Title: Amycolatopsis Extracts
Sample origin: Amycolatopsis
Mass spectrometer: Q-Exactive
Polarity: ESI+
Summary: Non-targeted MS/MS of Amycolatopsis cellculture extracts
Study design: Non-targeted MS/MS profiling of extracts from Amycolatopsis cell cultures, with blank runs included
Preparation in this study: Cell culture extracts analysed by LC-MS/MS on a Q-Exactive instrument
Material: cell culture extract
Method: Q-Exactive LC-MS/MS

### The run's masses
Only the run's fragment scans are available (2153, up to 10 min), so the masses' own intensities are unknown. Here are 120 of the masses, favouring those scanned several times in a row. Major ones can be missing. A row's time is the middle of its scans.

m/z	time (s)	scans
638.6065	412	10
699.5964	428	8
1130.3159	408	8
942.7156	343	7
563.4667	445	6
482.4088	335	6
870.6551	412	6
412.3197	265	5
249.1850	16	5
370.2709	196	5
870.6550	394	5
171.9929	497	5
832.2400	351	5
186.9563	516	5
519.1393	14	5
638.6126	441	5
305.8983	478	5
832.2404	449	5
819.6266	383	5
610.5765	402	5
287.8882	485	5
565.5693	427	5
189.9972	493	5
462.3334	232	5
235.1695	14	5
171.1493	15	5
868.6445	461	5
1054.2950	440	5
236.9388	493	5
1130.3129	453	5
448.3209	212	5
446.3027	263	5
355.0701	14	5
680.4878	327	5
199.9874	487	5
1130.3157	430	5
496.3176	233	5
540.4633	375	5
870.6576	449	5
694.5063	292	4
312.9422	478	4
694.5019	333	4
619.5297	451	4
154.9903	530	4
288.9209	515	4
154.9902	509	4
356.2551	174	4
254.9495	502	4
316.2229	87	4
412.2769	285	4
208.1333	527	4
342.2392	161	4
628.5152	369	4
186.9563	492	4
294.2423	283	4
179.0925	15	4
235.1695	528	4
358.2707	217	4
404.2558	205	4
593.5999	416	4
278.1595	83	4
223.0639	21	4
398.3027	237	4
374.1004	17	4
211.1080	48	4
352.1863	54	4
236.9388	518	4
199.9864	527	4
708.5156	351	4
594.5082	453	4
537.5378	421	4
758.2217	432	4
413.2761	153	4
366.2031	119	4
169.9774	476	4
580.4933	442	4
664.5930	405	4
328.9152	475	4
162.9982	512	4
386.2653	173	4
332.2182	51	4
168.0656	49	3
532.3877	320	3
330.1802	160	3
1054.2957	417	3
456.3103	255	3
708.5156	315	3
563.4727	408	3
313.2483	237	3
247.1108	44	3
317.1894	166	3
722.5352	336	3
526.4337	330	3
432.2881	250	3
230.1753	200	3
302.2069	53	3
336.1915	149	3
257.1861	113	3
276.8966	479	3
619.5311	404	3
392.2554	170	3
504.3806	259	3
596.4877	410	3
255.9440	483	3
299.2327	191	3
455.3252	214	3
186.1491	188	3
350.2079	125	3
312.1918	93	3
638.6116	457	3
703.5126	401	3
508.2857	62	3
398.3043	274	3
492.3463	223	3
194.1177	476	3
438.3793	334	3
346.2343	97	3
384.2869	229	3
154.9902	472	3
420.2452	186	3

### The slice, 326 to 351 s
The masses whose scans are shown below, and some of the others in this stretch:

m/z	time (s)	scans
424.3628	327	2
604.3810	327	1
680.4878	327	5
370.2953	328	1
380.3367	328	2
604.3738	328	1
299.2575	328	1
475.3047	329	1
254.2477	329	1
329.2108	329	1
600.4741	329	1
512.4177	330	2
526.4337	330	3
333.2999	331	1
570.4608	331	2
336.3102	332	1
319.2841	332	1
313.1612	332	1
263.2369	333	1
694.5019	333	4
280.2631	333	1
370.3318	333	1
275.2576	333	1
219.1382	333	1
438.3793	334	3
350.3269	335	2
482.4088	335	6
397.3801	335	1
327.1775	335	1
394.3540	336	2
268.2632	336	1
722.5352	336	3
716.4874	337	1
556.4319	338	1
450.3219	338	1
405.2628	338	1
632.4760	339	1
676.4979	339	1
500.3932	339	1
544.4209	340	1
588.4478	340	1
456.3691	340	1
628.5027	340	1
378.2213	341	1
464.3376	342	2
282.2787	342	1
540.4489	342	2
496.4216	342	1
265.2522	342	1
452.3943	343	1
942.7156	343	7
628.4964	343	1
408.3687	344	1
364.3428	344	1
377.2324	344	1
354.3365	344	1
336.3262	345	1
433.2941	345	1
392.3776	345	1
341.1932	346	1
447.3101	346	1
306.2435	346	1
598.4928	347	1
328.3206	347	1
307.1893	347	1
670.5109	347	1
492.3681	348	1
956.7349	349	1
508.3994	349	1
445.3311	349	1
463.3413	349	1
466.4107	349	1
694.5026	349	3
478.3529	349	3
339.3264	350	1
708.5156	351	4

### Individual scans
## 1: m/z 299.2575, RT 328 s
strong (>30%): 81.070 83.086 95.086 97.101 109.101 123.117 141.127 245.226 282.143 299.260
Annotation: The ion is C18H35O3+.
Peak assignments:
- 81.070 C6H9+
- 83.086 C6H11+
- 95.086 C7H11+
- 97.101 C7H13+
- 109.101 C8H13+ loss of C10H22O3
- 123.117 C9H15+ loss of C9H20O3
- 141.127 C9H17O+ loss of C9H18O2
- 245.226 C18H29+ loss of 3 H2O
- 299.260 C18H35O3+ precursor

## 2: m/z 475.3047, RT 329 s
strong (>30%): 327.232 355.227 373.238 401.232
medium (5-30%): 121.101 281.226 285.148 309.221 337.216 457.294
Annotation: The ion is C28H43O6+.
Peak assignments:
- 121.101 C9H13+
- 281.226 C21H29+ loss of C7H14O6
- 285.148 C18H21O3+ loss of C10H22O3
- 309.221 C22H29O+ loss of C6H14O5
- 327.232 C22H31O2+ loss of C6H12O4
- 355.227 C23H31O3+ loss of C5H12O3
- 373.238 C23H33O4+ loss of C5H10O2
- 401.232 C24H33O5+ loss of C4H10O
- 457.294 C28H41O5+ loss of H2O

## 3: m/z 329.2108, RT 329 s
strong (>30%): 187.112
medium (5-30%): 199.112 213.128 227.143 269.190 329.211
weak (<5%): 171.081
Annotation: The ion is C21H29O3+. Class: Prenol lipids.
Peak assignments:
- 171.081 C12H11O+ loss of C9H18O2
- 187.112 C13H15O+ loss of C8H14O2
- 199.112 C14H15O+ loss of C7H14O2
- 213.128 C15H17O+ loss of C6H12O2
- 227.143 C16H19O+ loss of C5H10O2
- 269.190 C19H25O+ loss of C2H4O2
- 329.211 C21H29O3+ precursor

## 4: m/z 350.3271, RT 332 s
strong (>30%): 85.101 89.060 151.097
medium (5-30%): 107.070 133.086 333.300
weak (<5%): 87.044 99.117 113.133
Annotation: [M+NH4]+ of C19H40O4; a weak lead is 2-[2-(2-tridecoxyethoxy)ethoxy]ethanol, CCCCCCCCCCCCCOCCOCCOCCO or something close to it. Class: Organooxygen compounds.
Peak assignments:
- 85.101 C6H13+
- 107.070 C4H11O3+
- 151.097 C6H15O4+ loss of C13H29N
- 333.300 C19H41O4+ loss of NH3

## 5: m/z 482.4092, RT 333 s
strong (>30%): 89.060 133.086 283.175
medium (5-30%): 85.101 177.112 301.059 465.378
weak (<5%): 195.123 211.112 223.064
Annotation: Small ions: 89.060 C4H9O2+, 85.101 C6H13+. Possible markers: 89.060 (polyethylene glycol unit). No confident formula. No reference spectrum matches.

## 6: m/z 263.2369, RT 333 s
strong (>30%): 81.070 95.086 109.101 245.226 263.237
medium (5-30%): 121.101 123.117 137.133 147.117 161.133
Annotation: The ion is C18H31O+. Class: Fatty Acyls.
Peak assignments:
- 81.070 C6H9+ loss of C12H22O
- 95.086 C7H11+ loss of C11H20O
- 109.101 C8H13+ loss of C10H18O
- 121.101 C9H13+ loss of C9H18O
- 123.117 C9H15+ loss of C9H16O
- 137.133 C10H17+ loss of C8H14O
- 147.117 C11H15+ loss of C7H16O
- 161.133 C12H17+ loss of C6H14O
- 245.226 C18H29+ loss of H2O
- 263.237 C18H31O+ precursor

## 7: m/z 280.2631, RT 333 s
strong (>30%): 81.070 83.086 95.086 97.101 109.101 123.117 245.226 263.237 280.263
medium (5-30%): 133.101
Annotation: Tentatively the lipid FA 18:2 amide (C18H33NO, [M+H]+).
Peak assignments:
- 81.070 C6H9+ loss of C12H25NO
- 83.086 C6H11+ loss of C12H23NO
- 95.086 C7H11+ loss of C11H23NO
- 97.101 C7H13+ loss of C11H21NO
- 109.101 C8H13+ loss of C10H21NO
- 123.117 C9H15+ loss of C9H19NO
- 133.101 C10H13+
- 245.226 C18H29+ loss of H2O + NH3
- 263.237 C18H31O+ loss of NH3
- 280.263 C18H34NO+ precursor

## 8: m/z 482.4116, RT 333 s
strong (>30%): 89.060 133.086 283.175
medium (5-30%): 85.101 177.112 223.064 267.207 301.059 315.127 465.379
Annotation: Small ions: 89.060 C4H9O2+, 85.101 C6H13+. Possible markers: 89.060 (polyethylene glycol unit). No confident formula. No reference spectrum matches.

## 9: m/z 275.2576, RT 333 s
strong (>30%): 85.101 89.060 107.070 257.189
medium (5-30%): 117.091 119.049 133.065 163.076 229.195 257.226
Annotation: C16H35O3+; most likely C16H34O3 as [M+H]+. No structure assigned.
Peak assignments:
- 85.101 C6H13+ loss of C10H22O3
- 107.070 C4H11O3+ loss of C12H24
- 117.091 C6H13O2+ loss of C10H22O

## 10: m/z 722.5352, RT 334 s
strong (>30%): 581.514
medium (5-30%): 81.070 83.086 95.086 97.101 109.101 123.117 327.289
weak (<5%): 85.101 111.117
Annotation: Ion formula probably C38H77NO9P+.
Peak assignments:
- 81.070 C6H9+
- 83.086 C6H11+
- 85.101 C6H13+
- 95.086 C7H11+
- 97.101 C7H13+
- 109.101 C8H13+
- 111.117 C8H15+
- 123.117 C9H15+
- 327.289 C20H39O3+
- 581.514 C36H69O5+ loss of C2H8NO4P

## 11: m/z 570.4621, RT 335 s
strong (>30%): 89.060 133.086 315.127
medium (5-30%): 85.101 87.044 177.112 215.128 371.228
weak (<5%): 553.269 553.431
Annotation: Small ions: 89.060 C4H9O2+, 87.044 C4H7O2+, 85.101 C6H13+. Possible markers: 89.060 (polyethylene glycol unit). No confident formula. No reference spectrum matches.

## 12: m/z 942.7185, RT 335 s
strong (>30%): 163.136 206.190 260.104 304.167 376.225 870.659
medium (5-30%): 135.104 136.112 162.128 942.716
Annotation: Small ions: 162.128 C11H16N+, 136.112 C9H14N+. No confident formula. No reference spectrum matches.

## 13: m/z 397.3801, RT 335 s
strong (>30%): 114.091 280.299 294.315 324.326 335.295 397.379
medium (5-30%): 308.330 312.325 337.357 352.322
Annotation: The ion is C24H49N2O2+.
Peak assignments:
- 114.091 C6H12NO+
- 280.299 C19H38N+ loss of C5H11NO2
- 294.315 C20H40N+ loss of C4H9NO2
- 308.330 C21H42N+ loss of C3H7NO2
- 312.325 C20H42NO+ loss of C4H7NO
- 324.326 C21H42NO+ loss of C3H7NO
- 337.357 C22H45N2+ loss of C2H4O2
- 352.322 C22H42NO2+ loss of C2H7N
- 397.379 C24H49N2O2+ precursor

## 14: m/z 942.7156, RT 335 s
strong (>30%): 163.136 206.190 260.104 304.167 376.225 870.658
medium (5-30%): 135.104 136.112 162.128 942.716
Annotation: Small ions: 162.128 C11H16N+, 136.112 C9H14N+. No confident formula. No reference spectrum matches.

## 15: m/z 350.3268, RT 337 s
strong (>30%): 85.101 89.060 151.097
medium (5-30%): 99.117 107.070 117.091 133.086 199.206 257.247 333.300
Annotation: C19H44NO4+; most likely C19H40O4 as [M+NH4]+. No structure assigned. Class: Organooxygen compounds.
Peak assignments:
- 85.101 C6H13+
- 99.117 C7H15+
- 107.070 C4H11O3+
- 117.091 C6H13O2+
- 151.097 C6H15O4+ loss of C13H29N
- 257.247 C16H33O2+
- 333.300 C19H41O4+ loss of NH3
Candidates for C19H40O4 [M+NH4]+, with the chance of each:
- 2-[2-(2-tridecoxyethoxy)ethoxy]ethanol, CCCCCCCCCCCCCOCCOCCOCCO (0.46)
- 2-[2-[2-(11-methyldodecoxy)ethoxy]ethoxy]ethanol, CC(C)CCCCCCCCCCOCCOCCOCCO (0.05)
- CCCCCCCCCCCCOCCCOCCOCCO (in silico) (0.03)
- none of these (0.46)

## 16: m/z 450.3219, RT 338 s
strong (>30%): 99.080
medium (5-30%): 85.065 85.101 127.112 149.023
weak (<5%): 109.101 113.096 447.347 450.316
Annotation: The ion is C26H44NO5+.
Peak assignments:
- 85.065 C5H9O+
- 85.101 C6H13+
- 99.080 C6H11O+
- 113.096 C7H13O+
- 127.112 C8H15O+
- 149.023 C8H5O3+

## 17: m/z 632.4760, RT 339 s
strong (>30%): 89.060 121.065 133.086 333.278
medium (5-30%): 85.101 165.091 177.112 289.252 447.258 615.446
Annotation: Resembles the [M+NH4]+ spectrum of Nonoxynol-9 (CCCCCCCCCc1ccc(OCCOCCOCCOCCOCCOCCOCCOCCOCCO)cc1, m/z 634.4525); the precursor differs by +CH2 -O. That gives C34H62O9 ([M+NH4]+). Treat the relationship as a lead only.
Peak assignments:
- 85.101 C6H13+
- 121.065 C8H9O+
- 165.091 C10H13O2+
- 289.252 C20H33O+
- 333.278 C22H37O2+
- 615.446 C34H63O9+ loss of NH3

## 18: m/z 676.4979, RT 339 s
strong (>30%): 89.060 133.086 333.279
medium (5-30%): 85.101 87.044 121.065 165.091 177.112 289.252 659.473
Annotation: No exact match. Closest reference: Nonoxynol-9, CCCCCCCCCc1ccc(OCCOCCOCCOCCOCCOCCOCCOCCOCCO)cc1 ([M+NH4]+ 634.4525), shifted by +42.0470 (+C3H6). So [M+NH4]+ of C36H66O10. The formula is firmer than the structure.
Peak assignments:
- 85.101 C6H13+
- 87.044 C4H7O2+
- 121.065 C8H9O+
- 165.091 C10H13O2+
- 289.252 C20H33O+
- 333.279 C22H37O2+
- 659.473 C36H67O10+ loss of NH3

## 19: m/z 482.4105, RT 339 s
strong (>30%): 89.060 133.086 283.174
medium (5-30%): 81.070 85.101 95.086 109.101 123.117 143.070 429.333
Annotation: Small ions: 123.117 C9H15+, 109.101 C8H13+, 95.086 C7H11+, 89.060 C4H9O2+, 85.101 C6H13+, 81.070 C6H9+. Possible markers: 89.060 (polyethylene glycol unit). No confident formula. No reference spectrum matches.

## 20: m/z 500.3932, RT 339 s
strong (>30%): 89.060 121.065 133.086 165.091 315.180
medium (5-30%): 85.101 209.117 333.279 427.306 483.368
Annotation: [M+NH4]+ of C28H50O6; a weak lead is CCCCCCCCCCCCc1ccc(OCCOCCOCCOCCOCCO)cc1 or something close to it. Class: Benzene and substituted derivatives.
Peak assignments:
- 85.101 C6H13+
- 121.065 C8H9O+
- 165.091 C10H13O2+
- 209.117 C12H17O3+
- 315.180 C16H27O6+ loss of C12H27N
- 427.306 C24H43O6+ loss of C4H11N
- 483.368 C28H51O6+ loss of NH3
Candidates for C28H50O6 [M+NH4]+, with the chance of each:
- CCCCCCCCCCCCc1ccc(OCCOCCOCCOCCOCCO)cc1 (0.17)
- CCCCCCCCCC(C)(C)c1ccc(OCCOCCOCCOCCOCCO)cc1 (in silico) (0.05)
- none of these (0.78)

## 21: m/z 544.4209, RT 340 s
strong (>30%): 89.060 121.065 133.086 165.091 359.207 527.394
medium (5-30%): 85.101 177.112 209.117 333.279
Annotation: C30H58NO7+; most likely C30H54O7 as [M+NH4]+. No structure assigned. Class: Benzene and substituted derivatives.
Peak assignments:
- 85.101 C6H13+
- 121.065 C8H9O+
- 165.091 C10H13O2+
- 209.117 C12H17O3+
- 359.207 C18H31O7+ loss of C12H27N
- 527.394 C30H55O7+ loss of NH3

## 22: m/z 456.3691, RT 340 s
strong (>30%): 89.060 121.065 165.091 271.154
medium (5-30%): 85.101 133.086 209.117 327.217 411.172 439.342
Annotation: C26H50NO5+; most likely C26H46O5 as [M+NH4]+. No structure assigned.
Peak assignments:
- 85.101 C6H13+
- 121.065 C8H9O+
- 165.091 C10H13O2+
- 209.117 C12H17O3+
- 271.154 C14H23O5+ loss of C12H27N
- 327.217 C18H31O5+ loss of C8H19N
- 439.342 C26H47O5+ loss of NH3

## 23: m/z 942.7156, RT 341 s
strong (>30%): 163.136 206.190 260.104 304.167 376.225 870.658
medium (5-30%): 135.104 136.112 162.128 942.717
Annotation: Small ions: 162.128 C11H16N+, 136.112 C9H14N+. No confident formula. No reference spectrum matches.

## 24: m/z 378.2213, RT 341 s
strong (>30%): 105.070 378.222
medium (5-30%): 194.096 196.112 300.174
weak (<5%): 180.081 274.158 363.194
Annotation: C28H28N+; most likely C28H27N as [M+H]+. No structure assigned. Class: Benzene and substituted derivatives.
Peak assignments:
- 105.070 C8H9+
- 180.081 C13H10N+ loss of C15H18
- 194.096 C14H12N+ loss of C14H16
- 196.112 C14H14N+ loss of C14H14
- 300.174 C22H22N+ loss of C6H6
- 378.222 C28H28N+ precursor
Candidates for C28H27N [M+H]+, with the chance of each:
- 4-(1-phenylethyl)-N-[4-(1-phenylethyl)phenyl]aniline, CC(c1ccccc1)c1ccc(Nc2ccc(C(C)c3ccccc3)cc2)cc1 (0.30)
- 2-(1-phenylethyl)-N-[2-(1-phenylethyl)phenyl]aniline, CC(c1ccccc1)c1ccccc1Nc1ccccc1C(C)c1ccccc1 (0.11)
- 3-(1-phenylethyl)-N-[3-(1-phenylethyl)phenyl]aniline, CC(c1ccccc1)c1cccc(Nc2cccc(C(C)c3ccccc3)c2)c1 (0.06)
- none of these (0.53)

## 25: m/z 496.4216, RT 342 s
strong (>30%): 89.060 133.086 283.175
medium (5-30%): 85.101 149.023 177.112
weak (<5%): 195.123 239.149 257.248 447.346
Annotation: C26H58NO7+; most likely C26H54O7 as [M+NH4]+. No structure assigned.
Peak assignments:
- 85.101 C6H13+
- 195.123 C8H19O5+
- 239.149 C10H23O6+
- 283.175 C12H27O7+

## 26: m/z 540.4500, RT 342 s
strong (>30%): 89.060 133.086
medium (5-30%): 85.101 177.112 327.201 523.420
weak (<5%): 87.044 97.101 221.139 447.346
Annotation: [M+NH4]+ of C28H58O8; a weak lead is CCCCCCCCCCCCCCOCCOCCOCCOCCOCCOCCOCCO or something close to it. Class: Organooxygen compounds.
Peak assignments:
- 85.101 C6H13+
- 97.101 C7H13+
- 327.201 C14H31O8+
- 523.420 C28H59O8+ loss of NH3

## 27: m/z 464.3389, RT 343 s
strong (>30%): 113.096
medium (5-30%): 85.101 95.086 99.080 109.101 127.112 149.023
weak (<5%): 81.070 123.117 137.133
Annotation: Ion formula probably C27H46NO5+.
Peak assignments:
- 81.070 C6H9+
- 85.101 C6H13+
- 95.086 C7H11+
- 99.080 C6H11O+
- 109.101 C8H13+
- 113.096 C7H13O+
- 123.117 C9H15+
- 127.112 C8H15O+
- 149.023 C8H5O3+

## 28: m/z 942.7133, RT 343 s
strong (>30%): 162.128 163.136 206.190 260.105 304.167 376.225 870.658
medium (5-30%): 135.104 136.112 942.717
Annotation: Small ions: 162.128 C11H16N+, 136.112 C9H14N+. No confident formula. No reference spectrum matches.

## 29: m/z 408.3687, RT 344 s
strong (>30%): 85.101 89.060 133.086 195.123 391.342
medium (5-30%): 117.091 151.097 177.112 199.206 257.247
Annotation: C22H50NO5+; most likely C22H46O5 as [M+NH4]+. No structure assigned. Class: Organooxygen compounds.
Peak assignments:
- 85.101 C6H13+
- 117.091 C6H13O2+
- 151.097 C6H15O4+
- 195.123 C8H19O5+
- 199.206 C13H27O+
- 391.342 C22H47O5+ loss of NH3
Candidates for C22H46O5 [M+NH4]+, with the chance of each:
- CCCCCCCCCCOCC(C)OCC(C)OCC(C)OCC(C)O (0.25)
- 2-[2-[2-(2-tetradecoxyethoxy)ethoxy]ethoxy]ethanol, CCCCCCCCCCCCCCOCCOCCOCCOCCO (0.14)
- 1-[2-[2-[2-(2-butoxyethoxy)ethoxy]ethoxy]ethoxy]decane, CCCCCCCCCCOCCOCCOCCOCCOCCCC (0.10)
- none of these (0.51)

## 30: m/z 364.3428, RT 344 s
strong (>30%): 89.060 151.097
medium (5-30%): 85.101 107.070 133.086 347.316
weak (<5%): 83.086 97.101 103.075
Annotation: [M+NH4]+ of C20H42O4; a weak lead is 2-[2-(2-tetradecoxyethoxy)ethoxy]ethanol, CCCCCCCCCCCCCCOCCOCCOCCO or something close to it. Class: Organooxygen compounds.
Peak assignments:
- 85.101 C6H13+
- 107.070 C4H11O3+
- 151.097 C6H15O4+
- 347.316 C20H43O4+ loss of NH3

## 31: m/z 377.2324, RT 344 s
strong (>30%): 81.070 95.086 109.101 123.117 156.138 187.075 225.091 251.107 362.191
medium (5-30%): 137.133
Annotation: Ion formula probably C22H33O5+.
Peak assignments:
- 81.070 C6H9+
- 95.086 C7H11+
- 109.101 C8H13+
- 123.117 C9H15+
- 137.133 C10H17+
- 187.075 C12H11O2+ loss of C10H22O3
Candidates for C22H32O5 [M+H]+, with the chance of each:
- CC(=O)OC1OC(=O)C2CCC3C4(C)CCCC(C)(C)C4CCC3(C=O)C12 (0.14)
- CC(=O)OC1OC2OC(=O)C3CCC4C5(C)CCCC(C)(C)C5CCC14C23 (0.06)
- none of these (0.80)

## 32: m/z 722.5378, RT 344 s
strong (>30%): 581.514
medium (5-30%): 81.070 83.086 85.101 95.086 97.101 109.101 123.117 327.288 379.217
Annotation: Ion formula probably C38H77NO9P+.
Peak assignments:
- 81.070 C6H9+
- 83.086 C6H11+
- 85.101 C6H13+
- 95.086 C7H11+
- 97.101 C7H13+
- 109.101 C8H13+
- 123.117 C9H15+
- 327.288 C20H39O3+
- 581.514 C36H69O5+ loss of C2H8NO4P

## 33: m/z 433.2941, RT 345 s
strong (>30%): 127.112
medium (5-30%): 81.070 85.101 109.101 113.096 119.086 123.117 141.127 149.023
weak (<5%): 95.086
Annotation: Ion formula probably C26H41O5+. Another ion of the same compound would help confirm this.
Peak assignments:
- 81.070 C6H9+
- 85.101 C6H13+
- 95.086 C7H11+
- 109.101 C8H13+
- 113.096 C7H13O+
- 119.086 C9H11+
- 123.117 C9H15+
- 127.112 C8H15O+
- 141.127 C9H17O+
- 149.023 C8H5O3+

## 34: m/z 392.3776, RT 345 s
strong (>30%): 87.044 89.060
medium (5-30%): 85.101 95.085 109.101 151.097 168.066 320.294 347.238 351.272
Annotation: Small ions: 168.066 C8H10NO3+, 109.101 C8H13+, 95.085 C7H11+, 89.060 C4H9O2+, 87.044 C4H7O2+, 85.101 C6H13+. Possible markers: 89.060 (polyethylene glycol unit). No confident formula. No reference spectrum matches.

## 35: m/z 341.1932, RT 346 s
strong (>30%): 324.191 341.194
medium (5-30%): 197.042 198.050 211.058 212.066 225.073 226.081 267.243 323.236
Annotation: Tentative formulas, best first: C22H29OS+ 0.11. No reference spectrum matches.

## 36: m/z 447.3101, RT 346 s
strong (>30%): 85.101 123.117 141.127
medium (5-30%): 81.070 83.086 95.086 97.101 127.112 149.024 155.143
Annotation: Tentative formulas, best first: C27H43O5+ 0.76. If C27H43O5+: peaks explained: 155.143 C10H19O+, 149.024 C8H5O3+, 141.127 C9H17O+, 127.112 C8H15O+, 123.117 C9H15+, 97.101 C7H13+, 95.086 C7H11+, 85.101 C6H13+, 83.086 C6H11+, 81.070 C6H9+. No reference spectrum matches.

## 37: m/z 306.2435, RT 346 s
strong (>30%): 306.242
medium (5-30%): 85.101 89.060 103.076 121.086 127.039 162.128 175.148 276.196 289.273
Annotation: Ion formula probably C19H32NO2+.
Peak assignments:
- 85.101 C6H13+
- 103.076 C5H11O2+
- 162.128 C11H16N+ loss of C8H16O2
- 175.148 C13H19+ loss of C6H13NO2
- 276.196 C17H26NO2+ loss of C2H6
- 306.242 C19H32NO2+ precursor

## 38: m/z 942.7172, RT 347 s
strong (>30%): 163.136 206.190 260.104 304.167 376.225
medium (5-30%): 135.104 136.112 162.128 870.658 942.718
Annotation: Small ions: 162.128 C11H16N+, 136.112 C9H14N+. No confident formula. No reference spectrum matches.

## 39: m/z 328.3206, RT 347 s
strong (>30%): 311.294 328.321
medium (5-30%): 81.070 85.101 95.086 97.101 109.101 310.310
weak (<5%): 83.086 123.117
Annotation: [M+H]+ of C20H41NO2; probably NAE 18:0, CCCCCCCCCCCCCCCCCC(=O)NCCO or a near isomer. Class: Organonitrogen compounds.
Peak assignments:
- 81.070 C6H9+
- 83.086 C6H11+
- 85.101 C6H13+
- 95.086 C7H11+
- 97.101 C7H13+
- 109.101 C8H13+
- 123.117 C9H15+
- 310.310 C20H40NO+ loss of H2O
- 311.294 C20H39O2+ loss of NH3
- 328.321 C20H42NO2+ precursor

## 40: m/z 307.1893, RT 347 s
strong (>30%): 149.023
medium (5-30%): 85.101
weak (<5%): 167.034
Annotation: C18H27O4+; most likely C18H26O4 as [M+H]+. No structure assigned. Class: Benzene and substituted derivatives.
Peak assignments:
- 85.101 C6H13+
- 149.023 C8H5O3+ loss of C10H22O

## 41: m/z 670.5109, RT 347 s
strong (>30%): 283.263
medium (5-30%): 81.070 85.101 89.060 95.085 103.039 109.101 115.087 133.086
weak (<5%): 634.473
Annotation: [M+NH4]+ of C34H68O11; a weak lead is CCCCCCCCCCCCCCCC(=O)OCCOCCOCCOCCOCCOCCOCCOCCOCCO or something close to it.
Peak assignments:
- 81.070 C6H9+
- 85.101 C6H13+
- 89.060 C4H9O2+
- 95.085 C7H11+
- 103.039 C4H7O3+
- 109.101 C8H13+
- 133.086 C6H13O3+
- 283.263 C18H35O2+
Candidates for C34H68O11 [M+NH4]+, with the chance of each:
- CCCCCCCCCCCCCCCC(=O)OCCOCCOCCOCCOCCOCCOCCOCCOCCO (0.38)
- none of these (0.62)

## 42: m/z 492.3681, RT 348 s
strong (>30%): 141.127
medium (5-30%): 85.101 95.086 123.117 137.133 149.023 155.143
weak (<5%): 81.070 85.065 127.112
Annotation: Ion formula probably C29H50NO5+. This spectrum alone may not be enough to confirm it.
Peak assignments:
- 81.070 C6H9+
- 85.065 C5H9O+
- 85.101 C6H13+
- 95.086 C7H11+
- 123.117 C9H15+
- 137.133 C10H17+
- 141.127 C9H17O+
- 149.023 C8H5O3+
- 155.143 C10H19O+

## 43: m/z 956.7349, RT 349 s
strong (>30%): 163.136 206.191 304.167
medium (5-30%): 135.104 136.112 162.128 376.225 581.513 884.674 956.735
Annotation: Small ions: 162.128 C11H16N+, 136.112 C9H14N+. No confident formula. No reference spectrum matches.

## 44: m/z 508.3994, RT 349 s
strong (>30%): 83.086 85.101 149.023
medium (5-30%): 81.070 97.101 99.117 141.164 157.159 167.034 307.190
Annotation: C30H54NO5+; most likely C30H50O5 as [M+NH4]+. No structure assigned. Class: Benzene and substituted derivatives.
Peak assignments:
- 81.070 C6H9+
- 83.086 C6H11+
- 85.101 C6H13+
- 97.101 C7H13+
- 99.117 C7H15+
- 141.164 C10H21+
- 149.023 C8H5O3+
- 157.159 C10H21O+
- 167.034 C8H7O4+
- 307.190 C18H27O4+

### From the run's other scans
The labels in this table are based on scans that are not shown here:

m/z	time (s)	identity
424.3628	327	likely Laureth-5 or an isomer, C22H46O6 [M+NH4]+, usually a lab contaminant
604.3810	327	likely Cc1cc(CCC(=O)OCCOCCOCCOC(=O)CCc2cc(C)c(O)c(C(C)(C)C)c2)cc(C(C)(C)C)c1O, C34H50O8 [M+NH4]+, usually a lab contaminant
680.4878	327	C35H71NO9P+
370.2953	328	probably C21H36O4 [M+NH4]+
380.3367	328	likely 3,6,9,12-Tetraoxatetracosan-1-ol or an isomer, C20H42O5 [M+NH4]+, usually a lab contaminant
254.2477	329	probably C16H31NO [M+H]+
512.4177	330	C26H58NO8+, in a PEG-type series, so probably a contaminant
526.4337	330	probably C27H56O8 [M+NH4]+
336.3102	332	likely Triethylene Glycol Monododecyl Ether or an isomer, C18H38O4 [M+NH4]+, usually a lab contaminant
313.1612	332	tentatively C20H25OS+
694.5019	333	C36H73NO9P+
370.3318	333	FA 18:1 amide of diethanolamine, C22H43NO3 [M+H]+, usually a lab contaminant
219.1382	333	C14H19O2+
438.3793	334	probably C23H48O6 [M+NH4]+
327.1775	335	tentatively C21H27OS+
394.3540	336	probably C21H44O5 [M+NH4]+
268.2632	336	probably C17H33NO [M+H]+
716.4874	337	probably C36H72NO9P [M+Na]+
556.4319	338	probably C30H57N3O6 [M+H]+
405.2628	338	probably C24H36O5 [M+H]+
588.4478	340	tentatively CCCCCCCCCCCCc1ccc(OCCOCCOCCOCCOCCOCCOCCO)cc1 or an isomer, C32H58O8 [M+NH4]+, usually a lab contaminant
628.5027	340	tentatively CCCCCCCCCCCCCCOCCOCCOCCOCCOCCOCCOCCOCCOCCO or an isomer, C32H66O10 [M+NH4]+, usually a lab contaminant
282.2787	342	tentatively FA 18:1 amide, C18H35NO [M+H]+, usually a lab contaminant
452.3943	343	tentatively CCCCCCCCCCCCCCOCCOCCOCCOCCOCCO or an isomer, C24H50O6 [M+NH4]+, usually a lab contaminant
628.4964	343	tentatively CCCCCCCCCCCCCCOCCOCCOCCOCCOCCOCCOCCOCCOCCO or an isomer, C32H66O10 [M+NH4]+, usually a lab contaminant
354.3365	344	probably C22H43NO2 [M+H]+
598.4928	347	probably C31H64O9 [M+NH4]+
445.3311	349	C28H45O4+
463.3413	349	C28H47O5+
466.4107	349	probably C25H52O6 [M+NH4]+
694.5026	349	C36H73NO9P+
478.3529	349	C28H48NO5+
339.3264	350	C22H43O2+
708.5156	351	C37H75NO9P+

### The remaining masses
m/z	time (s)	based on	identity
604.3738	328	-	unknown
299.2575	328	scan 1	C18H35O3+
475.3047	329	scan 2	C28H43O6+
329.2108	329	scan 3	C21H29O3+
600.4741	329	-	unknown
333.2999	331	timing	probably [M+H]+ of the molecule that gives 350.3269 (tentatively 2-[2-(2-tridecoxyethoxy)ethoxy]ethanol or an isomer), usually a lab contaminant
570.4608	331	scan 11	unknown
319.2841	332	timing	probably [M+H]+ of the molecule that gives 336.3102 (likely Triethylene Glycol Monododecyl Ether or an isomer), usually a lab contaminant
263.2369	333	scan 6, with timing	probably [M+H-NH3]+ of the molecule that gives 280.2631 (tentatively FA 18:2 amide)
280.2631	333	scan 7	tentatively FA 18:2 amide, C18H33NO [M+H]+
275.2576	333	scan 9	probably C16H34O3 [M+H]+
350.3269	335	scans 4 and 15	tentatively 2-[2-(2-tridecoxyethoxy)ethoxy]ethanol or an isomer, C19H40O4 [M+NH4]+, usually a lab contaminant
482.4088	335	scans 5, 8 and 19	unknown
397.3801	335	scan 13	C24H49N2O2+
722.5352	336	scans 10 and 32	tentatively C38H77NO9P+
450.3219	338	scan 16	C26H44NO5+
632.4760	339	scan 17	probably C34H62O9 [M+NH4]+
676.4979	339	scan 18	probably C36H66O10 [M+NH4]+
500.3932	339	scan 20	tentatively CCCCCCCCCCCCc1ccc(OCCOCCOCCOCCOCCO)cc1 or an isomer, C28H50O6 [M+NH4]+, usually a lab contaminant
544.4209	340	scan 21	probably C30H54O7 [M+NH4]+
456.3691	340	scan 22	probably C26H46O5 [M+NH4]+
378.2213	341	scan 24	probably C28H27N [M+H]+
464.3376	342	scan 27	tentatively C27H46NO5+
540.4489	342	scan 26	tentatively CCCCCCCCCCCCCCOCCOCCOCCOCCOCCOCCOCCO or an isomer, C28H58O8 [M+NH4]+, usually a lab contaminant
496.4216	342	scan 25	probably C26H54O7 [M+NH4]+, in a PEG-type series, so probably a contaminant
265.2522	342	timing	probably [M+H-NH3]+ of the molecule that gives 282.2787 (tentatively FA 18:1 amide), usually a lab contaminant
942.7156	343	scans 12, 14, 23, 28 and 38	unknown
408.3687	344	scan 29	probably C22H46O5 [M+NH4]+, in a PEG-type series, so probably a contaminant
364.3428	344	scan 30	tentatively 2-[2-(2-tetradecoxyethoxy)ethoxy]ethanol or an isomer, C20H42O4 [M+NH4]+, usually a lab contaminant
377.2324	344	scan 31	tentatively C22H33O5+
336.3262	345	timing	probably [M+H-H2O]+ of the molecule that gives 354.3365 (C22H43NO2)
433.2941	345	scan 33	tentatively C26H41O5+
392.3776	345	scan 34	unknown
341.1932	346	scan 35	unknown
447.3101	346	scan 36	unknown
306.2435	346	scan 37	tentatively C19H32NO2+
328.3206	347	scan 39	likely NAE 18:0 or an isomer, C20H41NO2 [M+H]+
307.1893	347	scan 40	probably C18H26O4 [M+H]+
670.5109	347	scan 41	tentatively CCCCCCCCCCCCCCCC(=O)OCCOCCOCCOCCOCCOCCOCCOCCOCCO or an isomer, C34H68O11 [M+NH4]+, usually a lab contaminant
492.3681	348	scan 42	tentatively C29H50NO5+
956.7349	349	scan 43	unknown
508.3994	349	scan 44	probably C30H50O5 [M+NH4]+

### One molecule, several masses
- At 332 s, 2 masses probably come from one molecule, likely Triethylene Glycol Monododecyl Ether or an isomer (C18H38O4), usually a lab contaminant: 336.3102 [M+NH4]+ and 319.2841 [M+H]+.
- At 333 s, 2 masses probably come from one molecule, tentatively FA 18:2 amide (C18H33NO): 280.2631 [M+H]+ and 263.2369 [M+H-NH3]+.
- At 335 s, 2 masses probably come from one molecule, tentatively 2-[2-(2-tridecoxyethoxy)ethoxy]ethanol or an isomer (C19H40O4), usually a lab contaminant: 350.3269 [M+NH4]+ and 333.2999 [M+H]+.
- At 342 s, 2 masses probably come from one molecule, tentatively FA 18:1 amide (C18H35NO), usually a lab contaminant: 282.2787 [M+H]+ and 265.2522 [M+H-NH3]+.
- At 344 s, 2 masses probably come from one molecule, C22H43NO2: 354.3365 [M+H]+ and 336.3262 [M+H-H2O]+.